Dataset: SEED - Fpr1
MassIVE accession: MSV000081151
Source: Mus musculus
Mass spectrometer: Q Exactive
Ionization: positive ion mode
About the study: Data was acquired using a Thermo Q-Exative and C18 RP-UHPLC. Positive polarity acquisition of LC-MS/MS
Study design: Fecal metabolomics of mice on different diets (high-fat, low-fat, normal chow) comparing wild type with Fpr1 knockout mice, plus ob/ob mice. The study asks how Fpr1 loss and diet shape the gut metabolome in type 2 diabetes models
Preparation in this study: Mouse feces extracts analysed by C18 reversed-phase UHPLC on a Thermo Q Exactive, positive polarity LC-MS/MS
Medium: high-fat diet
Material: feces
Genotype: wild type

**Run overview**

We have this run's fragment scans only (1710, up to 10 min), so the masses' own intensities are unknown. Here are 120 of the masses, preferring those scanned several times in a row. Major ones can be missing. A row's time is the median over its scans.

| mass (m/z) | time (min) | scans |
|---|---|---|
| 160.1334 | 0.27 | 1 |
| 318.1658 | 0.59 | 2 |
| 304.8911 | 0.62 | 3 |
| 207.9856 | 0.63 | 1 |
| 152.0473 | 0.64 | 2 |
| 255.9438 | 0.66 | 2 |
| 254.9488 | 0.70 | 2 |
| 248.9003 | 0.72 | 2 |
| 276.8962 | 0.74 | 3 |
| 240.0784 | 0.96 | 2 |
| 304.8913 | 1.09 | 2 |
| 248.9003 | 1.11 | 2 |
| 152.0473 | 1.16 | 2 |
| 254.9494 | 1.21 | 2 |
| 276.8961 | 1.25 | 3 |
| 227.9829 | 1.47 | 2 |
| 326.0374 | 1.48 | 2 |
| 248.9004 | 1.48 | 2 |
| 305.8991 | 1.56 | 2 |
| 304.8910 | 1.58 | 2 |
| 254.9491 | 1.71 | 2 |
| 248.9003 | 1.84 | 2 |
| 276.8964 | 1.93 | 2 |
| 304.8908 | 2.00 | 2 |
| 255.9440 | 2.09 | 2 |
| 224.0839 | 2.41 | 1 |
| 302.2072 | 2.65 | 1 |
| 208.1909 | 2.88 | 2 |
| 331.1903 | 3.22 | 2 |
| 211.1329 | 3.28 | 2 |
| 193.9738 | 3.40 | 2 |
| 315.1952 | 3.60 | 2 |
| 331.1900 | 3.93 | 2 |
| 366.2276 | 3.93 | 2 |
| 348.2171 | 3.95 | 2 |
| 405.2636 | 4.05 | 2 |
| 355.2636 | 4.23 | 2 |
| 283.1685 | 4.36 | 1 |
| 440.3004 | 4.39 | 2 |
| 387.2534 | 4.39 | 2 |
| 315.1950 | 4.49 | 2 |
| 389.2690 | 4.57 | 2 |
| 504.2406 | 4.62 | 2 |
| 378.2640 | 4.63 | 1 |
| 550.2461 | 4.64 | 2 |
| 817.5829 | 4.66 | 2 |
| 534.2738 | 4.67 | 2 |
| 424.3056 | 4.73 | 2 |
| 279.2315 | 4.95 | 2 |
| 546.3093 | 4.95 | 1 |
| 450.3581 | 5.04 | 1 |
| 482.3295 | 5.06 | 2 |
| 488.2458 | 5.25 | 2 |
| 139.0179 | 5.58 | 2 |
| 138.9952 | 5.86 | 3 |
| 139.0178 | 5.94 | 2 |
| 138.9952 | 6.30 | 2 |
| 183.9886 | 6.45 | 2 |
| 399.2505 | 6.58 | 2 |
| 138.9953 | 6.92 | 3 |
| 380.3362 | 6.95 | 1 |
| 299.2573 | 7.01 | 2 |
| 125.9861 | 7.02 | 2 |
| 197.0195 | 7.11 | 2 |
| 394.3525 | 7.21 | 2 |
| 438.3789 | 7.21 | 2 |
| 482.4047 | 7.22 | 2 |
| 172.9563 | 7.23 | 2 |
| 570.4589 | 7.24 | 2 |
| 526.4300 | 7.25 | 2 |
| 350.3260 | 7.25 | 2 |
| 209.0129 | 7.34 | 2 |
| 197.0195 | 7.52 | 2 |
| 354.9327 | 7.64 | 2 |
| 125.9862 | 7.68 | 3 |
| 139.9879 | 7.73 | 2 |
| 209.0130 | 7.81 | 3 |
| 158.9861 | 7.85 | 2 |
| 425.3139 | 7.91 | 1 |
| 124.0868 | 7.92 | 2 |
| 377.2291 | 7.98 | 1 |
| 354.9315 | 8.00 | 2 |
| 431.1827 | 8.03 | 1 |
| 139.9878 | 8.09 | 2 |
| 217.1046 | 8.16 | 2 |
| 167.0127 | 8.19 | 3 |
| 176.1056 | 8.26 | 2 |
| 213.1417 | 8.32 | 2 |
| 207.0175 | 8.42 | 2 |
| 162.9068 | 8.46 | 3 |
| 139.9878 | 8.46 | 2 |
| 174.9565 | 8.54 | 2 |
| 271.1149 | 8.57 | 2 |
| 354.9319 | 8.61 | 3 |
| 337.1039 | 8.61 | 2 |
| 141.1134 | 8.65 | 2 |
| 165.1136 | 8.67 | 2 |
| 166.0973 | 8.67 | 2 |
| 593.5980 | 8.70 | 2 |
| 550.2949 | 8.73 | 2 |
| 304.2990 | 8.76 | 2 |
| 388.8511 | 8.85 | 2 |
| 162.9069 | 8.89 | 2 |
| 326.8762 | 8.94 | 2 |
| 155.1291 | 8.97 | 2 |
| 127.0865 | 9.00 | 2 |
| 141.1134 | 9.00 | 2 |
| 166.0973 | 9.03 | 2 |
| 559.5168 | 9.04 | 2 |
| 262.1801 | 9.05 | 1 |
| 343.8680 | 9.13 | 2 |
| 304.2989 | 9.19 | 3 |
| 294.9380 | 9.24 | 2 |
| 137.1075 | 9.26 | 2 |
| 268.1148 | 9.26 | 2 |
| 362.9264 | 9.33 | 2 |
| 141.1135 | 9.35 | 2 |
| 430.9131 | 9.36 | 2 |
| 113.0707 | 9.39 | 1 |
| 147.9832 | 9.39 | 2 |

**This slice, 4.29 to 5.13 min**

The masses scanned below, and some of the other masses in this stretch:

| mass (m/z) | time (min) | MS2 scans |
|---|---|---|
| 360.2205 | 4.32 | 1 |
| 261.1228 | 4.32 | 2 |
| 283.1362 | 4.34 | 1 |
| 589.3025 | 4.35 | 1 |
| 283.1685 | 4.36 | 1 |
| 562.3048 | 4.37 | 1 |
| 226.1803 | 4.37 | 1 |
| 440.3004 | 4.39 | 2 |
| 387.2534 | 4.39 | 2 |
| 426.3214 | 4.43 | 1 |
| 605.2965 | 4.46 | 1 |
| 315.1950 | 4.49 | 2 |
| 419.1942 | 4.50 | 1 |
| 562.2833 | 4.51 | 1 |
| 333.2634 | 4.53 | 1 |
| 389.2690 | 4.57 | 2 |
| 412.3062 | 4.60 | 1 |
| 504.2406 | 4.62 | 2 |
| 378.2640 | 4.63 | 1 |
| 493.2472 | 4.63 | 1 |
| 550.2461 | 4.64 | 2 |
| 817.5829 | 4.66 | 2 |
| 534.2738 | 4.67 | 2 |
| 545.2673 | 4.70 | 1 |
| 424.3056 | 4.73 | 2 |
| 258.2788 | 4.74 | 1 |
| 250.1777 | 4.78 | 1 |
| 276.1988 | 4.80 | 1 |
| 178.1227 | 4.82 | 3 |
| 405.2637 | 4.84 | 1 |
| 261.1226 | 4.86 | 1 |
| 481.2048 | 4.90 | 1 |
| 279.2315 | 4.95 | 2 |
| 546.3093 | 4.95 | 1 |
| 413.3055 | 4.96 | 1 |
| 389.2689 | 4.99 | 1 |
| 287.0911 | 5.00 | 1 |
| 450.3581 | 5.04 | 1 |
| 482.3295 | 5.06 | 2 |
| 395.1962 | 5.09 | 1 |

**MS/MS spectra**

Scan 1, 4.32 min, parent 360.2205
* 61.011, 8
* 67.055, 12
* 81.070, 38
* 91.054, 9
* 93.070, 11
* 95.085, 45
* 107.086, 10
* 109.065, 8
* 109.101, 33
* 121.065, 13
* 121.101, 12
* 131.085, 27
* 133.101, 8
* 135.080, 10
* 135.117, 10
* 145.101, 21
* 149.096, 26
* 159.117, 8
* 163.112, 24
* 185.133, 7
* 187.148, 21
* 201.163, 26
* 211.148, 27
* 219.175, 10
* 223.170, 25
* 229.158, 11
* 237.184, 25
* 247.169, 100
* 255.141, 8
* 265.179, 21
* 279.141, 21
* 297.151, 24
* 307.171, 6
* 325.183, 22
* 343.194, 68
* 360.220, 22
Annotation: Ion formula probably C18H34NO4S+. (p = 0.76).
Assigned peaks: 61.011 C2H5S+; 67.055 C5H7+; 81.070 C6H9+; 91.054 C7H7+; 93.070 C7H9+; 95.085 C7H11+; 107.086 C8H11+; 109.065 C7H9O+; 109.101 C8H13+; 121.065 C8H9O+; 121.101 C9H13+; 131.085 C10H11+; 133.101 C10H13+; 135.080 C9H11O+; 135.117 C10H15+; 145.101 C11H13+; 149.096 C10H13O+; 159.117 C12H15+; 163.112 C11H15O+; 185.133 C14H17+; 187.148 C14H19+; 201.163 C15H21+; 211.148 C16H19+; 219.175 C15H23O+; 223.170 C14H23O2+; 229.158 C16H21O+; 237.184 C15H25O2+; 247.169 C16H23O2+; 255.141 C14H23O2S+; 265.179 C16H25O3+; 279.141 C16H23O2S+; 297.151 C16H25O3S+; 307.171 C18H27O2S+; 325.183 C18H29O3S+; 343.194 C18H31O4S+; 360.220 precursor

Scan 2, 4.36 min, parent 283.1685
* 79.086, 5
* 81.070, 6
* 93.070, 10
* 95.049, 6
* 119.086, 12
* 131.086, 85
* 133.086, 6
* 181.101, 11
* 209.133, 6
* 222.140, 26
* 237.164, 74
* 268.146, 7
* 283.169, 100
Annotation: The ion is C19H23O2+. (p = 0.99).
Assigned peaks: 81.070 C6H9+; 93.070 C7H9+; 95.049 C6H7O+; 119.086 C9H11+; 131.086 C10H11+; 181.101 C14H13+; 209.133 C16H17+; 222.140 C17H18+•; 237.164 C18H21+; 283.169 precursor

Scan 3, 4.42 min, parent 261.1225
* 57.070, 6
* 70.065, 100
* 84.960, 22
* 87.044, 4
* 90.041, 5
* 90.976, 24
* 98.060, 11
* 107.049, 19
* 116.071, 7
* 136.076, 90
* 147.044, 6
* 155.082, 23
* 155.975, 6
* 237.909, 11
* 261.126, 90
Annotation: Formula C14H16N2O3, ion [M+H]+. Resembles cyclo(tyrosyl-prolyl) (O=C1NC(Cc2ccc(O)cc2)C(=O)N2CCCC12) but not peak for peak; possibly an isomer. Class: Organic acids and derivatives / Carboxylic acids and derivatives.
Assigned peaks: 70.065 C4H8N+; 98.060 C5H8NO+; 107.049 C7H7O+; 136.076 C8H10NO+; 147.044 C9H7O2+; 155.082 C7H11N2O2+; 261.126 precursor

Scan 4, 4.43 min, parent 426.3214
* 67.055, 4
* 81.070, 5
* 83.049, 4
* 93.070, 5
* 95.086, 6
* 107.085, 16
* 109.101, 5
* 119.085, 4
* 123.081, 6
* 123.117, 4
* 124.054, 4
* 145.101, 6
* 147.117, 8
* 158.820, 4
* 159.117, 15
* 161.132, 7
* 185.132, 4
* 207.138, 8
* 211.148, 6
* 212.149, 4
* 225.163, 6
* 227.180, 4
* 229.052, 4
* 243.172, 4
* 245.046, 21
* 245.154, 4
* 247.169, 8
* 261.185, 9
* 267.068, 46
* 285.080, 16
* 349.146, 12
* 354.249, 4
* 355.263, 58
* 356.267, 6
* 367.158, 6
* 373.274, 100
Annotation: [M+NH4]+ of C24H40O5; a weak lead is cholic acid, CC(CCC(=O)O)C1CCC2C3C(O)CC4CC(O)CCC4(C)C3CC(O)C12C or something close to it. (p = 0.58). Class: Steroids and steroid derivatives.
Chance of each structure for C24H40O5 [M+NH4]+: cholic acid, CC(CCC(=O)O)C1CCC2C3C(O)CC4CC(O)CCC4(C)C3CC(O)C12C: 23%; Muricholic acid, CC(CCC(=O)O)C1CCC2C3C(O)C(O)C4CC(O)CCC4(C)C3CCC12C: 11%; 1,3,12-Trihydroxycholan-24-oic acid, CC(CCC(=O)O)C1CCC2C3CCC4CC(O)CC(O)C4(C)C3CC(O)C12C: 5%; CC(CCC(=O)O)C1CCC2C3C(O)CC4(O)CCCCC4(C)C3CC(O)C12C: 3%; not listed: 58%
Assigned peaks: 81.070 C6H9+; 93.070 C7H9+; 95.086 C7H11+; 107.085 C8H11+; 109.101 C8H13+; 123.081 C8H11O+; 145.101 C11H13+; 147.117 C11H15+; 159.117 C12H15+; 161.132 C12H17+; 185.132 C14H17+; 207.138 C13H19O2+; 211.148 C16H19+; 225.163 C17H21+; 227.180 C17H23+; 355.263 C24H35O2+; 373.274 C24H37O3+

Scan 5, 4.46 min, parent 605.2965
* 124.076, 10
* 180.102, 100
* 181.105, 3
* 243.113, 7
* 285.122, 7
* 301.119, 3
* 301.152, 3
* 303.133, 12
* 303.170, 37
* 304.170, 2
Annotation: The ion is C33H41N4O7+. (p = 0.90). Class: Tetrapyrroles and derivatives.
Assigned peaks: 124.076 C7H10NO+; 180.102 C10H14NO2+; 243.113 C14H15N2O2+; 285.122 C16H17N2O3+; 303.133 C16H19N2O4+; 303.170 C17H23N2O3+

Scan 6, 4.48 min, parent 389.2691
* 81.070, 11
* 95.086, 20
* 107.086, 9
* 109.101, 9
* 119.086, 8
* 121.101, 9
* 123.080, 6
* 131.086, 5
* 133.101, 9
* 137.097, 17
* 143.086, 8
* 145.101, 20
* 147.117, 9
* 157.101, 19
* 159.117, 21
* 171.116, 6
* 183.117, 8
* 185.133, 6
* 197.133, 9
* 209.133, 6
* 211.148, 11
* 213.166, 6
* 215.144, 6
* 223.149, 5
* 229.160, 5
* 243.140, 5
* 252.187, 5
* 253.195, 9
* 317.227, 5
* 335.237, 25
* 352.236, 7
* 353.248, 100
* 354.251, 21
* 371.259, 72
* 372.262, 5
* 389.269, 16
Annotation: The ion is C24H37O4+. (p = 1.00). Class: Steroids and steroid derivatives.
Assigned peaks: 81.070 C6H9+; 95.086 C7H11+; 107.086 C8H11+; 109.101 C8H13+; 119.086 C9H11+; 121.101 C9H13+; 123.080 C8H11O+; 131.086 C10H11+; 133.101 C10H13+; 137.097 C9H13O+; 143.086 C11H11+; 145.101 C11H13+; 147.117 C11H15+; 157.101 C12H13+; 159.117 C12H15+; 171.116 C13H15+; 183.117 C14H15+; 185.133 C14H17+; 197.133 C15H17+; 209.133 C16H17+; 211.148 C16H19+; 215.144 C15H19O+; 253.195 C19H25+; 317.227 C24H29+; 335.237 C24H31O+; 353.248 C24H33O2+; 371.259 C24H35O3+; 389.269 precursor

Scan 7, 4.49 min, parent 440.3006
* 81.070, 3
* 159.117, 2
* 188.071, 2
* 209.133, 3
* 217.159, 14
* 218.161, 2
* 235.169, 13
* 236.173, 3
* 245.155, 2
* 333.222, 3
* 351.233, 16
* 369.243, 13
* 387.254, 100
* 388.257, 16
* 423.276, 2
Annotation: Ion C24H42NO6+, likely [M+NH4]+ of C24H38O6; structure open. (p = 0.97). Class: Steroids and steroid derivatives.
Chance of each structure for C24H38O6 [M+NH4]+: CC(CCC(=O)O)C1CCC2C3C(O)CC4CC(O)CCC4(C)C3C(=O)C(O)C12C: 10%; CC(CCC(=O)O)C1CCC2C3C(=O)C(O)C4CC(O)CCC4(C)C3CC(O)C12C: 8%; Monoketocholic acid, CC(CCC(=O)O)C1CCC2C3C(O)CC4CC(O)CC(=O)C4(C)C3CC(O)C12C: 4%; CC(CCC(=O)O)C1CCC2C3C(O)CC4CC(=O)C(O)CC4(C)C3CC(O)C12C: 3%; not listed: 75%
Assigned peaks: 217.159 C15H21O+; 235.169 C15H23O2+; 351.233 C24H31O2+; 369.243 C24H33O3+; 387.254 C24H35O4+

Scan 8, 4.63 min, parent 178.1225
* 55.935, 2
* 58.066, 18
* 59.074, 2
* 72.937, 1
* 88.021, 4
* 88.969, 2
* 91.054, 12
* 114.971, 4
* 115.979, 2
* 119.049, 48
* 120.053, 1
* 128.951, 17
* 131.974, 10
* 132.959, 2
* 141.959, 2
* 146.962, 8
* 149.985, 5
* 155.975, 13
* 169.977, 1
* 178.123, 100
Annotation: The ion is C11H16NO+. (p = 1.00).
Chance of each structure for C11H16NO [M]+: (2-formylphenyl)methyl-trimethylazanium, C[N+](C)(C)Cc1ccccc1C=O: 28%; trimethyl(phenacyl)azanium, C[N+](C)(C)CC(=O)c1ccccc1: 17%; (3-formylphenyl)methyl-trimethylazanium, C[N+](C)(C)Cc1cccc(C=O)c1: 11%; (4-formylphenyl)methyl-trimethylazanium, C[N+](C)(C)Cc1ccc(C=O)cc1: 7%; not listed: 37%
Assigned peaks: 58.066 C3H8N+; 91.054 C7H7+; 119.049 C8H7O+; 178.123 precursor

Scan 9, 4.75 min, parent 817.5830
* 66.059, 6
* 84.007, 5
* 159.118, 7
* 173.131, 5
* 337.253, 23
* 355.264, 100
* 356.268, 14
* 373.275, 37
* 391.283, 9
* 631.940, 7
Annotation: The ion is C48H81O10+. (p = 1.00). Class: Steroids and steroid derivatives.
Assigned peaks: 159.118 C12H15+; 337.253 C24H33O+; 355.264 C24H35O2+; 373.275 C24H37O3+; 391.283 C24H39O4+

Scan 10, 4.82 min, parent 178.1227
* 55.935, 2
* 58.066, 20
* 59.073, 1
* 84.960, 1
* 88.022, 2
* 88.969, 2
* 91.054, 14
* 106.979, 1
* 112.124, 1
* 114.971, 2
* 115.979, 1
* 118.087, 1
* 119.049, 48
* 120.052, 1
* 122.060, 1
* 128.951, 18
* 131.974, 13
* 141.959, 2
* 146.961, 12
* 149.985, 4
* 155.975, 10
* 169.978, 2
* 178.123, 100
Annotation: The ion is C11H16NO+. (p = 1.00).
Chance of each structure for C11H16NO [M]+: (2-formylphenyl)methyl-trimethylazanium, C[N+](C)(C)Cc1ccccc1C=O: 28%; trimethyl(phenacyl)azanium, C[N+](C)(C)CC(=O)c1ccccc1: 17%; (3-formylphenyl)methyl-trimethylazanium, C[N+](C)(C)Cc1cccc(C=O)c1: 11%; (4-formylphenyl)methyl-trimethylazanium, C[N+](C)(C)Cc1ccc(C=O)cc1: 7%; not listed: 37%
Assigned peaks: 58.066 C3H8N+; 91.054 C7H7+; 119.049 C8H7O+; 178.123 precursor

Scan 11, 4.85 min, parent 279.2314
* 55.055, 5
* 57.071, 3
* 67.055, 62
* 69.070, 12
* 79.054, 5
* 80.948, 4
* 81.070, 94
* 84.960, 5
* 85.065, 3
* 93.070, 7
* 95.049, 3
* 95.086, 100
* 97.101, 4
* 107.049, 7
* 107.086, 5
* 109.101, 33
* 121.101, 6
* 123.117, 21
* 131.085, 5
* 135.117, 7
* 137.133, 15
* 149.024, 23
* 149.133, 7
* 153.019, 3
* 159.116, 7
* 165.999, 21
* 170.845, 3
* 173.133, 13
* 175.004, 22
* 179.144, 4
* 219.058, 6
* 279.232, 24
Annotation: The ion is C18H31O2+. (p = 1.00). Class: Fatty Acyls.
Assigned peaks: 55.055 C4H7+; 67.055 C5H7+; 69.070 C5H9+; 79.054 C6H7+; 81.070 C6H9+; 93.070 C7H9+; 95.086 C7H11+; 107.049 C7H7O+; 107.086 C8H11+; 109.101 C8H13+; 121.101 C9H13+; 123.117 C9H15+; 131.085 C10H11+; 135.117 C10H15+; 137.133 C10H17+; 149.133 C11H17+; 279.232 precursor

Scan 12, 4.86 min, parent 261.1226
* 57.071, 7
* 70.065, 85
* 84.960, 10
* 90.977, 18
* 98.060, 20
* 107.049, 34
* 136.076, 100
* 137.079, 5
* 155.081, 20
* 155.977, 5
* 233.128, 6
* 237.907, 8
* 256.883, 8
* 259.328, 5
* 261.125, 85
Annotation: Tentative: cyclo(tyrosyl-prolyl) (C14H16N2O3, [M+H]+), O=C1NC(Cc2ccc(O)cc2)C(=O)N2CCCC12, or a close isomer. Compound class: Organic acids and derivatives > Carboxylic acids and derivatives.
Assigned peaks: 70.065 C4H8N+; 98.060 C5H8NO+; 107.049 C7H7O+; 136.076 C8H10NO+; 155.081 C7H11N2O2+; 233.128 C13H17N2O2+; 261.125 precursor

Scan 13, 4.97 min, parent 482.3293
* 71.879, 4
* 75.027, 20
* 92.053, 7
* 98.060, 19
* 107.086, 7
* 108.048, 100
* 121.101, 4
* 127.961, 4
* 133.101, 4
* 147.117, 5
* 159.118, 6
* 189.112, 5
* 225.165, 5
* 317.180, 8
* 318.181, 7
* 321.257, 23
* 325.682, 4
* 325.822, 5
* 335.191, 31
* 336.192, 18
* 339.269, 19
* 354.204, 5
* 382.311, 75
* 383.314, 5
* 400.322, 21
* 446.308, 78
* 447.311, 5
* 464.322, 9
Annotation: Ion C27H48NO4S+, likely [M+H]+ of C27H47NO4S; structure open. (p = 0.89). Class: Steroids and steroid derivatives.
Chance of each structure for C27H47NO4S [M+H]+: CC(CCC(=O)NCCS(C)=O)C1CCC2C3C(O)CC4CC(O)CCC4(C)C3CCC12C: 14%; CC(CCC(=O)NCCS(C)=O)C1CCC2C3CCC4CC(O)CCC4(C)C3CC(O)C12C: 11%; not listed: 75%
Assigned peaks: 75.027 C3H7S+; 92.053 C3H10NS+; 98.060 C5H8NO+; 107.086 C8H11+; 108.048 C3H10NOS+; 133.101 C10H13+; 147.117 C11H15+; 159.118 C12H15+; 189.112 C9H17O4+; 225.165 C17H21+; 317.180 C16H29O4S+; 321.257 C24H33+; 335.191 C19H29NO2S+•; 339.269 C24H35O+; 382.311 C26H40NO+; 400.322 C26H42NO2+; 446.308 C27H44NO2S+

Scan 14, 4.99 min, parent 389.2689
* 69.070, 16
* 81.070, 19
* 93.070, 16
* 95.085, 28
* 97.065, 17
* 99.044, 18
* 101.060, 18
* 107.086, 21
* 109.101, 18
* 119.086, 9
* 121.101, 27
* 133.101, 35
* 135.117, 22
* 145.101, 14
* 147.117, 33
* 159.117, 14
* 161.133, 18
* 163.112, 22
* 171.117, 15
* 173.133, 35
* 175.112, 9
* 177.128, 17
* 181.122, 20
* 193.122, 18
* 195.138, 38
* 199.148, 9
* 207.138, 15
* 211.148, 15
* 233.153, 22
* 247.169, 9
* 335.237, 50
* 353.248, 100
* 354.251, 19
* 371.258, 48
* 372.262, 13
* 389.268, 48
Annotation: The ion is C24H37O4+. (p = 1.00). Class: Steroids and steroid derivatives.
Assigned peaks: 69.070 C5H9+; 81.070 C6H9+; 93.070 C7H9+; 95.085 C7H11+; 97.065 C6H9O+; 99.044 C5H7O2+; 101.060 C5H9O2+; 107.086 C8H11+; 109.101 C8H13+; 119.086 C9H11+; 121.101 C9H13+; 133.101 C10H13+; 135.117 C10H15+; 145.101 C11H13+; 147.117 C11H15+; 159.117 C12H15+; 161.133 C12H17+; 163.112 C11H15O+; 171.117 C13H15+; 173.133 C13H17+; 175.112 C12H15O+; 177.128 C12H17O+; 181.122 C11H17O2+; 193.122 C12H17O2+; 195.138 C12H19O2+; 199.148 C15H19+; 207.138 C13H19O2+; 211.148 C16H19+; 233.153 C15H21O2+; 247.169 C16H23O2+; 335.237 C24H31O+; 353.248 C24H33O2+; 371.258 C24H35O3+; 389.268 precursor

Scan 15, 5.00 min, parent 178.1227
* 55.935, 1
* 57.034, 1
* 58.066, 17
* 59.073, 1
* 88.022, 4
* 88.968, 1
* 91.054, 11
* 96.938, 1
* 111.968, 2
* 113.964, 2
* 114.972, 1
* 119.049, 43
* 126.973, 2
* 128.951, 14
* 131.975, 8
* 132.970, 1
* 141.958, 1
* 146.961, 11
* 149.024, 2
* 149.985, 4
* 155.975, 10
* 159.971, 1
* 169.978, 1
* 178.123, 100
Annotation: The ion is C11H16NO+. (p = 1.00).
Chance of each structure for C11H16NO [M]+: (2-formylphenyl)methyl-trimethylazanium, C[N+](C)(C)Cc1ccccc1C=O: 28%; trimethyl(phenacyl)azanium, C[N+](C)(C)CC(=O)c1ccccc1: 17%; (3-formylphenyl)methyl-trimethylazanium, C[N+](C)(C)Cc1cccc(C=O)c1: 11%; (4-formylphenyl)methyl-trimethylazanium, C[N+](C)(C)Cc1ccc(C=O)cc1: 7%; not listed: 37%
Assigned peaks: 58.066 C3H8N+; 91.054 C7H7+; 119.049 C8H7O+; 178.123 precursor

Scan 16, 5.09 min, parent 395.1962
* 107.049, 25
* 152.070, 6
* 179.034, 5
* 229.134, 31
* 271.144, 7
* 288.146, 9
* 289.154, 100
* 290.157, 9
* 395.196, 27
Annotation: Ion C23H27N2O4+, likely [M+H]+ of C23H26N2O4; structure open. (p = 0.98).
Assigned peaks: 107.049 C7H7O+; 152.070 C8H10NO2+; 179.034 C9H7O4+; 229.134 C14H17N2O+; 271.144 C16H19N2O2+; 289.154 C16H21N2O3+; 395.196 precursor

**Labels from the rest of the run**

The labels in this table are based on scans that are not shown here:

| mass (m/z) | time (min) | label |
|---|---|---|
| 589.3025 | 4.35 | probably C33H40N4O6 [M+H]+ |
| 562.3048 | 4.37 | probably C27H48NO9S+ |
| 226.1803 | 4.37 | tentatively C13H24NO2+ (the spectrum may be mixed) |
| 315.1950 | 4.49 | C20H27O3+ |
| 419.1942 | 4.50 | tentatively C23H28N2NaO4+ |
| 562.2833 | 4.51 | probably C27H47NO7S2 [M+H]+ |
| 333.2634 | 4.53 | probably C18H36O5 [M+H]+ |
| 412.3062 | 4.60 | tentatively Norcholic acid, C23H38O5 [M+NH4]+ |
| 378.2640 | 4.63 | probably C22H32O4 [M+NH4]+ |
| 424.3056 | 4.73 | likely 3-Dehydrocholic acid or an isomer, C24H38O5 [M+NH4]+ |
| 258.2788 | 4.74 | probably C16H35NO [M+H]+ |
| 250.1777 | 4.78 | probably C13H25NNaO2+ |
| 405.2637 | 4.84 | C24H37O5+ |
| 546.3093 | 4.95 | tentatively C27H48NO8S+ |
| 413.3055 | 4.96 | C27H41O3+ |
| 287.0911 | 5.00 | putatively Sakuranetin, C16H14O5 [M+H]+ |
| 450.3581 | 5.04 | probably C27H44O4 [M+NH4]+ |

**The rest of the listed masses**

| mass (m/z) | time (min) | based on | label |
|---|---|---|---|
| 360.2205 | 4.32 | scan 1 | tentatively C18H34NO4S+ |
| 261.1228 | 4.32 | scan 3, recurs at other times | tentatively cyclo(tyrosyl-prolyl) or an isomer, C14H16N2O3 [M+H]+ (perhaps background, or a peak's tail) |
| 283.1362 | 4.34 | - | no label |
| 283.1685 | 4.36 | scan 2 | C19H23O2+ |
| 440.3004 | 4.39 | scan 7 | probably C24H38O6 [M+NH4]+ |
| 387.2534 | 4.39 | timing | probably [M+H-2H2O]+ of the molecule that gives 440.3004 (C24H38O6) |
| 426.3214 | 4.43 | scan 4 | tentatively cholic acid or an isomer, C24H40O5 [M+NH4]+ |
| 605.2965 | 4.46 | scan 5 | C33H41N4O7+ |
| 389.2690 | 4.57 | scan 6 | C24H37O4+ |
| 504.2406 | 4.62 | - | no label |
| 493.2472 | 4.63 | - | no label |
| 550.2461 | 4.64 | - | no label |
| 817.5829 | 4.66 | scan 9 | C48H81O10+ |
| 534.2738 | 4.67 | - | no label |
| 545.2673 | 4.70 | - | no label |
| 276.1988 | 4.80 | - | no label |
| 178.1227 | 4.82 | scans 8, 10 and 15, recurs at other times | C11H16NO+ (perhaps background, or a peak's tail) |
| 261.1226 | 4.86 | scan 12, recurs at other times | tentatively cyclo(tyrosyl-prolyl) or an isomer, C14H16N2O3 [M+H]+ (perhaps background, or a peak's tail) |
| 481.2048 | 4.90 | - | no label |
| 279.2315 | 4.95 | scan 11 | C18H31O2+ |
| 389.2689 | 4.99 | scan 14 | C24H37O4+ |
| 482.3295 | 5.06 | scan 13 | probably C27H47NO4S [M+H]+ |
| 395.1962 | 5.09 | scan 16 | probably C23H26N2O4 [M+H]+ |

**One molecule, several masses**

- At 4.39 min, 2 masses probably come from one molecule, C24H38O6: 440.3004 [M+NH4]+ and 387.2534 [M+H-2H2O]+.